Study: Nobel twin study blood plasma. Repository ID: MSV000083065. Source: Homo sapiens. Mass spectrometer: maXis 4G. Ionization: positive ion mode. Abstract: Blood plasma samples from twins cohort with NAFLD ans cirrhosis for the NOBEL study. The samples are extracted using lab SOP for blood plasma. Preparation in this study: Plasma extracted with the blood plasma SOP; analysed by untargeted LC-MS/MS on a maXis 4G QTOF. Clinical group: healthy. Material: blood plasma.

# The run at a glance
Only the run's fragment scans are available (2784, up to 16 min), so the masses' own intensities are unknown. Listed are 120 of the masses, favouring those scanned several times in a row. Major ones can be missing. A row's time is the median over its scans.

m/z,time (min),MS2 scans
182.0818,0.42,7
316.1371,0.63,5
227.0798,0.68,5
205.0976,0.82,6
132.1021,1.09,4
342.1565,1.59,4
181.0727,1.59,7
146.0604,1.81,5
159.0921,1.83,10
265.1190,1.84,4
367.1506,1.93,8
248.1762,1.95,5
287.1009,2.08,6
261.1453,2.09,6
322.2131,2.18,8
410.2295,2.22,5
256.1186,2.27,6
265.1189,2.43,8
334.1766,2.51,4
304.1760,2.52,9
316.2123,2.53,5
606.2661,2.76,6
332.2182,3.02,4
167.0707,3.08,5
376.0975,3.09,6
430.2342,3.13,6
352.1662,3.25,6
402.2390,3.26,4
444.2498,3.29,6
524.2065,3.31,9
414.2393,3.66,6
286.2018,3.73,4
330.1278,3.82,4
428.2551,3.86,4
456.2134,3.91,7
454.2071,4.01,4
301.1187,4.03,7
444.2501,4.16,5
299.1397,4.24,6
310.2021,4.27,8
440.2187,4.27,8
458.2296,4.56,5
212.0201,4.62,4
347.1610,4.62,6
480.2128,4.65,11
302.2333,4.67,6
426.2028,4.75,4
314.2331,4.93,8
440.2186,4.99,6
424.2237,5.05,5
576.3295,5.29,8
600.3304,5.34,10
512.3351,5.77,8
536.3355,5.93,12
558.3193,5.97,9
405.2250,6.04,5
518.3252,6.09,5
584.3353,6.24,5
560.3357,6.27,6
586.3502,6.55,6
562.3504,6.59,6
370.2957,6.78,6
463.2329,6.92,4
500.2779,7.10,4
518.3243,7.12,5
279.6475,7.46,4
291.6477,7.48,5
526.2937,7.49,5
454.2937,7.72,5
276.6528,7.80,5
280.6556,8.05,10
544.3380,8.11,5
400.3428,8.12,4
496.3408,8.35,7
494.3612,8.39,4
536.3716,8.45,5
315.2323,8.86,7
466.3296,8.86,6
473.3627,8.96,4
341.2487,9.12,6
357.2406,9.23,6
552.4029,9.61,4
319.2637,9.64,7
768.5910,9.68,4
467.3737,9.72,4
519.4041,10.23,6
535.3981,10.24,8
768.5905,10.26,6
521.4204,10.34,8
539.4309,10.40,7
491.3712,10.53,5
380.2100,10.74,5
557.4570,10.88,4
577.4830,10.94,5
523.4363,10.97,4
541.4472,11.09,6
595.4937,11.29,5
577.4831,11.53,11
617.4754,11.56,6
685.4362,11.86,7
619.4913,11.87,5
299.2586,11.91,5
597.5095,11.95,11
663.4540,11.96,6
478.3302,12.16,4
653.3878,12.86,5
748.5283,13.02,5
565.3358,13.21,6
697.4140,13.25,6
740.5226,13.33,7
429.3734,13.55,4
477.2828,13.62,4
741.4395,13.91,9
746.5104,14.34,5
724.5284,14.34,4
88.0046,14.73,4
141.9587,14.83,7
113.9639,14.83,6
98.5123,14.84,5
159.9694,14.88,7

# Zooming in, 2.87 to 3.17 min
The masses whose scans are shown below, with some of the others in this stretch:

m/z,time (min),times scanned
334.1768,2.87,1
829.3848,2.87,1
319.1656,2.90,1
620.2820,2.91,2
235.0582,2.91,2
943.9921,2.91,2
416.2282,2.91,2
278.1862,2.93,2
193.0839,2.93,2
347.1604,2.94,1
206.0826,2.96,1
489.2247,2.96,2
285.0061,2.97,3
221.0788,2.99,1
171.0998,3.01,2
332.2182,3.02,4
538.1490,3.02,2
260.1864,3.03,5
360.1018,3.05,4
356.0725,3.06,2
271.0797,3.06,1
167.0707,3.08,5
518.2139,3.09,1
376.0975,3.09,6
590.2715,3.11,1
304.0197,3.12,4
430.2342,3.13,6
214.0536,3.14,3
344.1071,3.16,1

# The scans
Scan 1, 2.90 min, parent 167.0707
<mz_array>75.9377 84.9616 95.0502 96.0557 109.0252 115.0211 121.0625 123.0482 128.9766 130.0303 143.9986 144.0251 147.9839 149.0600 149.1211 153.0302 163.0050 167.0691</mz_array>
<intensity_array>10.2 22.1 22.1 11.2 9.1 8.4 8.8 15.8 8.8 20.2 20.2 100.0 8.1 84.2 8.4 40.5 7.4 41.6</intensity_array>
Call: The ion is C9H11O3+. This scan alone may not settle the call. Much of the strong signal is not assigned to this ion.

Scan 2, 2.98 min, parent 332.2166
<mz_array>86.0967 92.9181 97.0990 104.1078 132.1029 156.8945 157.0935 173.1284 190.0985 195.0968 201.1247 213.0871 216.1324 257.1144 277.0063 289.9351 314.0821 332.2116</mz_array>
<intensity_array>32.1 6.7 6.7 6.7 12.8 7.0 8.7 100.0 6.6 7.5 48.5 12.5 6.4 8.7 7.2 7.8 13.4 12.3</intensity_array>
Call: Small ions: 173.1284 C8H17N2O2+, 86.0967 C5H12N+. Commonly read as 86.0967 (leucine or isoleucine immonium), though other structures fit.

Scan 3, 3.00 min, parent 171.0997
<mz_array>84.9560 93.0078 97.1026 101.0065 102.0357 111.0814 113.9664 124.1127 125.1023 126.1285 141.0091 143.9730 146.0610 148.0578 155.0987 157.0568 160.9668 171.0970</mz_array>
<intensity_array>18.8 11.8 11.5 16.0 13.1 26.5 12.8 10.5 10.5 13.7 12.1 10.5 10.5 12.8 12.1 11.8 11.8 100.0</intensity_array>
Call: No annotation.

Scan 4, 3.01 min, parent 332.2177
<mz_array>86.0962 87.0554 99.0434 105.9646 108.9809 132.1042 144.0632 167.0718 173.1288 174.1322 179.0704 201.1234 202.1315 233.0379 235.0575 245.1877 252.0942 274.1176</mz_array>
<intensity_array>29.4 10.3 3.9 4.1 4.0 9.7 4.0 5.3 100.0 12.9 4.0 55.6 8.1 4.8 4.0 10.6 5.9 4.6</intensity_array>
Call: Likely formula C15H29N3O5 ([M+H]+, ion C15H30N3O5+). (p = 0.94). Likely class: Carboxylic acids and derivatives.
Annotated peaks:
86.0962: C5H12N+
87.0554: C3H7N2O+
173.1288: C8H17N2O2+
179.0704: C10H11O3+
201.1234: C9H17N2O3+
Chance of each structure for C15H29N3O5 [M+H]+:
0.23 Ser-Leu-Leu, CC(C)CC(NC(=O)C(CC(C)C)NC(=O)C(N)CO)C(=O)O
0.09 Ser-Leu-Ile, CCC(C)C(NC(=O)C(CC(C)C)NC(=O)C(N)CO)C(=O)O
0.07 Ser-Ile-Leu, CCC(C)C(NC(=O)C(N)CO)C(=O)NC(CC(C)C)C(=O)O
0.05 Ser-Ile-Ile, CCC(C)C(NC(=O)C(NC(=O)C(N)CO)C(C)CC)C(=O)O
0.56 not listed

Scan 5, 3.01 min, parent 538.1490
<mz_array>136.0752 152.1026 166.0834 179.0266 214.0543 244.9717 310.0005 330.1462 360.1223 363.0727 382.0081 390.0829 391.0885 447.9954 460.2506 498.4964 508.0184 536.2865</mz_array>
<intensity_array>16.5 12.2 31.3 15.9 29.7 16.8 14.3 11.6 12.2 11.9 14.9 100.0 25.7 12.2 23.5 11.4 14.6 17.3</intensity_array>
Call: Tentatively COc1ccc2nc(S(=O)Cc3ncc(COC4OC(C(=O)O)C(O)C(O)C4O)c(OC)c3C)[nH]c2c1 or a related isomer (C23H27N3O10S, [M+H]+). This scan alone may not settle the call. (p = 0.69).
Annotated peaks:
136.0752: C8H10NO+
152.1026: C4H14N3O3+
214.0543: C9H12NO3S+
244.9717: C3H5N2O9S+
360.1223: C14H22N3O6S+
363.0727: C17H15O9+
390.0829: C18H16NO9+
Chance of each structure for C23H27N3O10S [M+H]+:
0.37 COc1ccc2nc(S(=O)Cc3ncc(COC4OC(C(=O)O)C(O)C(O)C4O)c(OC)c3C)[nH]c2c1
0.63 not listed

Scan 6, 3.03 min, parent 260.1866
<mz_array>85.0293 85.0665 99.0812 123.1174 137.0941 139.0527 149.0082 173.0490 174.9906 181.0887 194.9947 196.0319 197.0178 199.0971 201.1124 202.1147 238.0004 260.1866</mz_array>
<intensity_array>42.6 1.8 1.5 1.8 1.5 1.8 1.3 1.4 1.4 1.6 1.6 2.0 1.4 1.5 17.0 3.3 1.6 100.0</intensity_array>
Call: Tentative composition C13H26NO4+. (p = 0.89).
Annotated peaks:
85.0293: C4H5O2+
123.1174: C9H15+
201.1124: C10H17O4+ (C3H9N lost)
260.1866: C13H26NO4+ precursor

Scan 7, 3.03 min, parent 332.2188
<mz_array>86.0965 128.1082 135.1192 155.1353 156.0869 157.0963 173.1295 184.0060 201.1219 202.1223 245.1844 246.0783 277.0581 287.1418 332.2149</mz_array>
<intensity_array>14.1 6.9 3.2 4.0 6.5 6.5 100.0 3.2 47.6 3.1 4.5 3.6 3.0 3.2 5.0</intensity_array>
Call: Likely formula C15H29N3O5 ([M+H]+, ion C15H30N3O5+). (p = 0.92). Likely class: Carboxylic acids and derivatives. This scan alone may not settle the call.
Annotated peaks:
86.0965: C5H12N+
128.1082: C7H14NO+
173.1295: C8H17N2O2+
332.2149: C15H30N3O5+ precursor
Chance of each structure for C15H29N3O5 [M+H]+:
0.14 Ser-Ile-Ile, CCC(C)C(NC(=O)C(NC(=O)C(N)CO)C(C)CC)C(=O)O
0.09 Ser-Ile-Leu, CCC(C)C(NC(=O)C(N)CO)C(=O)NC(CC(C)C)C(=O)O
0.04 Ser-Leu-Leu, CC(C)CC(NC(=O)C(CC(C)C)NC(=O)C(N)CO)C(=O)O
0.03 Ser-Leu-Ile, CCC(C)C(NC(=O)C(CC(C)C)NC(=O)C(N)CO)C(=O)O
0.70 not listed

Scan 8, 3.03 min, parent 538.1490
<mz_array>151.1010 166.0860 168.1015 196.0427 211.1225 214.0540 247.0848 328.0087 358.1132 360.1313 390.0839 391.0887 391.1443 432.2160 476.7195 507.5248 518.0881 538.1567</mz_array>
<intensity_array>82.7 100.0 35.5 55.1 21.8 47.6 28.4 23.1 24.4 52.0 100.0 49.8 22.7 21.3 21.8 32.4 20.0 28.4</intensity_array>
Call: Tentatively COc1ccc2nc(S(=O)Cc3ncc(COC4OC(C(=O)O)C(O)C(O)C4O)c(OC)c3C)[nH]c2c1 or a related isomer (C23H27N3O10S, [M+H]+). This scan alone may not settle the call. (p = 0.69).
Annotated peaks:
166.0860: C9H12NO2+
168.1015: C9H14NO2+
196.0427: C9H10NO2S+
211.1225: C14H15N2+
214.0540: C9H12NO3S+
247.0848: C13H13NO4+•
358.1132: C15H20NO9+
360.1313: C18H20N2O6+•
391.1443: C20H25NO5S+•
Chance of each structure for C23H27N3O10S [M+H]+:
0.37 COc1ccc2nc(S(=O)Cc3ncc(COC4OC(C(=O)O)C(O)C(O)C4O)c(OC)c3C)[nH]c2c1
0.63 not listed

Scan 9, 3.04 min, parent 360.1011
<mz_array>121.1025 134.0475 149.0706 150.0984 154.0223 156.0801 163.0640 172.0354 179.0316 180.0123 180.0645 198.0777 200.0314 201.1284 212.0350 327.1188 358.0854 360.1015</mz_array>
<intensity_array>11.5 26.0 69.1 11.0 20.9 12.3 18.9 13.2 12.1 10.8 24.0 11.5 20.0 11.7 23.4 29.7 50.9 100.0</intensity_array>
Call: The ion is C17H18N3O4S+. This scan alone may not settle the call.

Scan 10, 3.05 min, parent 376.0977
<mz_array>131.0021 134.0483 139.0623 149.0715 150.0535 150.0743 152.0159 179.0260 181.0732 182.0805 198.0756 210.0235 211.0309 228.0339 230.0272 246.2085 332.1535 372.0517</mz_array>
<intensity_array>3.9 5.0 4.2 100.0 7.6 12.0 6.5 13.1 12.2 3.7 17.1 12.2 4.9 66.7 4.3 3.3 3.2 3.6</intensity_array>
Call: Tentatively COc1ccc2nc(S(=O)Cc3ncc(C(=O)O)c(OC)c3C)[nH]c2c1 (C17H17N3O5S, [M+H]+). (p = 0.53). Likely class: Benzimidazoles.
Annotated peaks:
149.0715: C8H9N2O+
152.0159: C7H6NOS+
181.0732: C9H11NO3+•
198.0756: C9H12NO4+
230.0272: C12H8NO2S+
Chance of each structure for C17H17N3O5S [M+H]+:
0.53 COc1ccc2nc(S(=O)Cc3ncc(C(=O)O)c(OC)c3C)[nH]c2c1
0.47 not listed

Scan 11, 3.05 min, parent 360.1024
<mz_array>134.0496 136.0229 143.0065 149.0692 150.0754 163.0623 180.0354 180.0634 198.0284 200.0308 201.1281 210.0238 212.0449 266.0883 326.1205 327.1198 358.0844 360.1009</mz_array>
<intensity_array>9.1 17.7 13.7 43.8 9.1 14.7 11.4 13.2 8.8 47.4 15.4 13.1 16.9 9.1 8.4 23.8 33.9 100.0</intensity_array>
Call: The ion is C17H18N3O4S+. This scan alone may not settle the call.

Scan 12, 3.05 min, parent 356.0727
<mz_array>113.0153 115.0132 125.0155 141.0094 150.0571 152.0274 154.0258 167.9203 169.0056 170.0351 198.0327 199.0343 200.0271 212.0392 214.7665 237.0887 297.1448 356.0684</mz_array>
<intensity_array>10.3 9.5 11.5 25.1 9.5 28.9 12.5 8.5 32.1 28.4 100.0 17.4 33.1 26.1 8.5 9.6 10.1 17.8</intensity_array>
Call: Tentative composition C16H19ClNO4S+. (p = 0.69).
Annotated peaks:
113.0153: C6H6Cl+
125.0155: C7H6Cl+
154.0258: C4H9ClNO3+
169.0056: C8H6ClO2+
198.0327: C9H9ClNO2+
212.0392: C14H9Cl+•
356.0684: C16H19ClNO4S+ precursor
Chance of each structure for C16H18ClNO4S [M+H]+:
0.11 CSC1CCN(C(C(=O)O)c2ccccc2Cl)CC1=CC(=O)O (in silico)
0.04 COC(=O)C(c1ccccc1Cl)N1CCC(S)C(=CC(=O)O)C1
0.85 not listed

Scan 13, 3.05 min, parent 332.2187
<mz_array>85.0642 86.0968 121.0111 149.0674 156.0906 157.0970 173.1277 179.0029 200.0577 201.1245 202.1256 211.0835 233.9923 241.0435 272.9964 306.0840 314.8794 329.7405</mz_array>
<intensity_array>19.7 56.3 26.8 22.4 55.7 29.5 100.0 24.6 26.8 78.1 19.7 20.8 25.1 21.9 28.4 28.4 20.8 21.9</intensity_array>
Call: The ion is C15H30N3O5+. This scan alone may not settle the call.

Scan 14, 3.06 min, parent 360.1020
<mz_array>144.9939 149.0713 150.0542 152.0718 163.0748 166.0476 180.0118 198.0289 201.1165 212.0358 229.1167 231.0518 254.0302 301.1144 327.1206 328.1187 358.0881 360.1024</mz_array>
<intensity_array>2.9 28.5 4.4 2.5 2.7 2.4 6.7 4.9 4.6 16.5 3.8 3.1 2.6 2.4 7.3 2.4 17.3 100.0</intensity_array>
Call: Tentatively Omeprazole sulfide 5-carboxylic acid, COc1ccc2nc(SCc3ncc(C(=O)O)c(OC)c3C)[nH]c2c1 or a related isomer (C17H17N3O4S, [M+H]+).

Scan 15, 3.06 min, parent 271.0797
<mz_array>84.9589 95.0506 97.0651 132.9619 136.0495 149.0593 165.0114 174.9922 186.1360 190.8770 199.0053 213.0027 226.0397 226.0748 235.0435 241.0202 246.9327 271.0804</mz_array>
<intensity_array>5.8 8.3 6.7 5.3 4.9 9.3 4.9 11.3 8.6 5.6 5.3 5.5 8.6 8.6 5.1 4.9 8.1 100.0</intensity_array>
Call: Small ions: 97.0651 C6H9O+.

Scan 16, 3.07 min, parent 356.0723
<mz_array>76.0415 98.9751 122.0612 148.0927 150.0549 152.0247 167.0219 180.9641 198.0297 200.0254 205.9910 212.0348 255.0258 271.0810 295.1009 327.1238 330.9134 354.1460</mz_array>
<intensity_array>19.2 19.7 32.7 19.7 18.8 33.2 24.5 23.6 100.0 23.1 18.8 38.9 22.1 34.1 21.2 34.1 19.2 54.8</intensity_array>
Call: Tentative composition C16H19ClNO4S+. This scan alone may not settle the call.

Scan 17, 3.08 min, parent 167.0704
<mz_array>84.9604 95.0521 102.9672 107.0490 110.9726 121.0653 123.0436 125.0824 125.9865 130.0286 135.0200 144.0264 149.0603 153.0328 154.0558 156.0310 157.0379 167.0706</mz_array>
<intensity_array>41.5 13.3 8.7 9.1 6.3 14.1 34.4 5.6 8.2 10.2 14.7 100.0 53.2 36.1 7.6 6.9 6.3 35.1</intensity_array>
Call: Likely formula C9H10O3 ([M+H]+, ion C9H11O3+). Much of the strong signal is not assigned to this ion.

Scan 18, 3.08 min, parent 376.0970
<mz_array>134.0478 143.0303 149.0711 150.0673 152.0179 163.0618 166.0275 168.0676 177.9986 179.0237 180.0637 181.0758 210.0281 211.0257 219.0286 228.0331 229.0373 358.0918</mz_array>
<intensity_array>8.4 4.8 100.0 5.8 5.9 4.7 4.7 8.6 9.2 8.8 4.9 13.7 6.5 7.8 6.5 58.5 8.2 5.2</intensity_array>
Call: Tentatively COc1ccc2nc(S(=O)Cc3ncc(C(=O)O)c(OC)c3C)[nH]c2c1 (C17H17N3O5S, [M+H]+). (p = 0.53). Likely class: Benzimidazoles.
Annotated peaks:
149.0711: C8H9N2O+
150.0673: C7H8N3O+
166.0275: C3H8N3O3S+
181.0758: C12H9N2+
219.0286: C11H7O5+
228.0331: C9H10NO4S+
Chance of each structure for C17H17N3O5S [M+H]+:
0.53 COc1ccc2nc(S(=O)Cc3ncc(C(=O)O)c(OC)c3C)[nH]c2c1
0.47 not listed

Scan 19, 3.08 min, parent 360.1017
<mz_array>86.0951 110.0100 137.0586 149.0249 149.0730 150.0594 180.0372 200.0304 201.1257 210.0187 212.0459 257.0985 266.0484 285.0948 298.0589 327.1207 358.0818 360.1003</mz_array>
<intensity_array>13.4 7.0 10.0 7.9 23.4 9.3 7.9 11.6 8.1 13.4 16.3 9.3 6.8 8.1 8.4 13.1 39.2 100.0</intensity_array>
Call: The ion is C17H18N3O4S+. This scan alone may not settle the call.

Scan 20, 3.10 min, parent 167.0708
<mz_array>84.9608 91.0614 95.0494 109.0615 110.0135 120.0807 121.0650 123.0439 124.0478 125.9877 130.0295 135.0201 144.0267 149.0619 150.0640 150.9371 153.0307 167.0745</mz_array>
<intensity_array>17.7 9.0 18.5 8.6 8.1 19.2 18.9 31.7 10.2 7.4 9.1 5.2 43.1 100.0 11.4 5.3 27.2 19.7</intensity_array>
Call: Precursor loses CH2O2 to 121.0650. Small ions: 123.0439 C7H7O2+, 121.0650 C8H9O+, 95.0494 C6H7O+.

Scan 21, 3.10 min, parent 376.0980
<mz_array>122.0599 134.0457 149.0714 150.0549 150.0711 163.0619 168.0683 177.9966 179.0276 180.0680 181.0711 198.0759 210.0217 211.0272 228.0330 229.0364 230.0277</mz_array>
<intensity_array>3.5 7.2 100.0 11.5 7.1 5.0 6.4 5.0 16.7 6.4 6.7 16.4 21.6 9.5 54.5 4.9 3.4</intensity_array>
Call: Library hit: COc1ccc2[nH]c(S(=O)Cc3ncc(C(=O)O)c(OC)c3C)nc2c1; C17H17N3O5S; [M+H]+.
Annotated peaks:
134.0457: C4H8NO4+
149.0714: C8H9N2O+ from *c1nc2cc(OC)ccc2[nH]1
150.0549: C8H8NO2+
179.0276: C8H7N2OS+
198.0759: C9H12NO4+
210.0217: C9H8NO3S+
228.0330: C9H10NO4S+ from *S(=O)Cc1ncc(C(=O)O)c(OC)c1C
230.0277: C12H8NO2S+

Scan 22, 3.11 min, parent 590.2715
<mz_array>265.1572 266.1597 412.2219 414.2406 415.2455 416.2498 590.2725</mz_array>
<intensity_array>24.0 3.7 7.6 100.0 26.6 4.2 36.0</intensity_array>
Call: Tentatively Cc1cccc(C)c1NC(=O)CN1CCN(CC(O)COc2ccccc2OC2OC(C(=O)O)C(O)C(O)C2O)CC1 or a related isomer (C29H39N3O10, [M+H]+). (p = 0.61).
Annotated peaks:
265.1572: C17H19N3+•
590.2725: C29H40N3O10+ precursor

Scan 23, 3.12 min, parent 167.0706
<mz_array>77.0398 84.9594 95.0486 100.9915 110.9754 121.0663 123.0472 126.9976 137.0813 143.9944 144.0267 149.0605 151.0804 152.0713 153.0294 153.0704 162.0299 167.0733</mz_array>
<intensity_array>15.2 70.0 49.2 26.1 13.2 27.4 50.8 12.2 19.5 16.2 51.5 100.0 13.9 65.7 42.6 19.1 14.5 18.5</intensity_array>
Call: Precursor loses H2O to 149.0605.

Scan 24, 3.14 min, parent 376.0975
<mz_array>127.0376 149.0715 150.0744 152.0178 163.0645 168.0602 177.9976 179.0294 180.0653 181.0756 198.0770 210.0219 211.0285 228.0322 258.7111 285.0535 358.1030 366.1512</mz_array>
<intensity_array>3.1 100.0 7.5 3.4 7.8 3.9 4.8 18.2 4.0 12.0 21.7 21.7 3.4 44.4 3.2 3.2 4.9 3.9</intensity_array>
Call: [M+H]+ of C17H17N3O5S; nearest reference COc1ccc2[nH]c(S(=O)Cc3ncc(C(=O)O)c(OC)c3C)nc2c1, or a close isomer.
Annotated peaks:
149.0715: C8H9N2O+
180.0653: C9H10NO3+
181.0756: C12H9N2+
198.0770: C9H12NO4+
210.0219: C9H8NO3S+

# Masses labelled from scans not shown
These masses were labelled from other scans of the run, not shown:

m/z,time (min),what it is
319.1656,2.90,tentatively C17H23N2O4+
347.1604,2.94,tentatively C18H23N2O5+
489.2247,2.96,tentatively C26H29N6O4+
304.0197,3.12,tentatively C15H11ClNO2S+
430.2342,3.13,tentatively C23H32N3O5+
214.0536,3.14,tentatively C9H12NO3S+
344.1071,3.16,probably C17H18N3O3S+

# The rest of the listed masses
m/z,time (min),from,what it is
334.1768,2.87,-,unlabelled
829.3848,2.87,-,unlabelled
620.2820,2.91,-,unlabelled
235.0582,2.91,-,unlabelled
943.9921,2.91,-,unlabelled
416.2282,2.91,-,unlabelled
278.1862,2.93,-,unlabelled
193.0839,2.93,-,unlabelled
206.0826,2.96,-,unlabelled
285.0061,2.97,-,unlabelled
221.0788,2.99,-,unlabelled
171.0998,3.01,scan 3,unlabelled
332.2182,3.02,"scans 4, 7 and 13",probably C15H29N3O5 [M+H]+
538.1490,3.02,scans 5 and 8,"tentatively COc1ccc2nc(S(=O)Cc3ncc(COC4OC(C(=O)O)C(O)C(O)C4O)c(OC)c3C)[nH]c2c1 or an isomer, C23H27N3O10S [M+H]+"
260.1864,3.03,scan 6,tentatively C13H26NO4+
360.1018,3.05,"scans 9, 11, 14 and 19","tentatively Omeprazole sulfide 5-carboxylic acid or an isomer, C17H17N3O4S [M+H]+"
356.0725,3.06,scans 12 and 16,tentatively C16H19ClNO4S+
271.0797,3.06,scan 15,unlabelled
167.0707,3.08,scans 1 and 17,probably C9H10O3 [M+H]+ (the spectrum may be mixed)
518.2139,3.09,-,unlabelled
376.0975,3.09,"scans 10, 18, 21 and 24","putatively COc1ccc2[nH]c(S(=O)Cc3ncc(C(=O)O)c(OC)c3C)nc2c1, C17H17N3O5S [M+H]+"
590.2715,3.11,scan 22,"tentatively Cc1cccc(C)c1NC(=O)CN1CCN(CC(O)COc2ccccc2OC2OC(C(=O)O)C(O)C(O)C2O)CC1 or an isomer, C29H39N3O10 [M+H]+"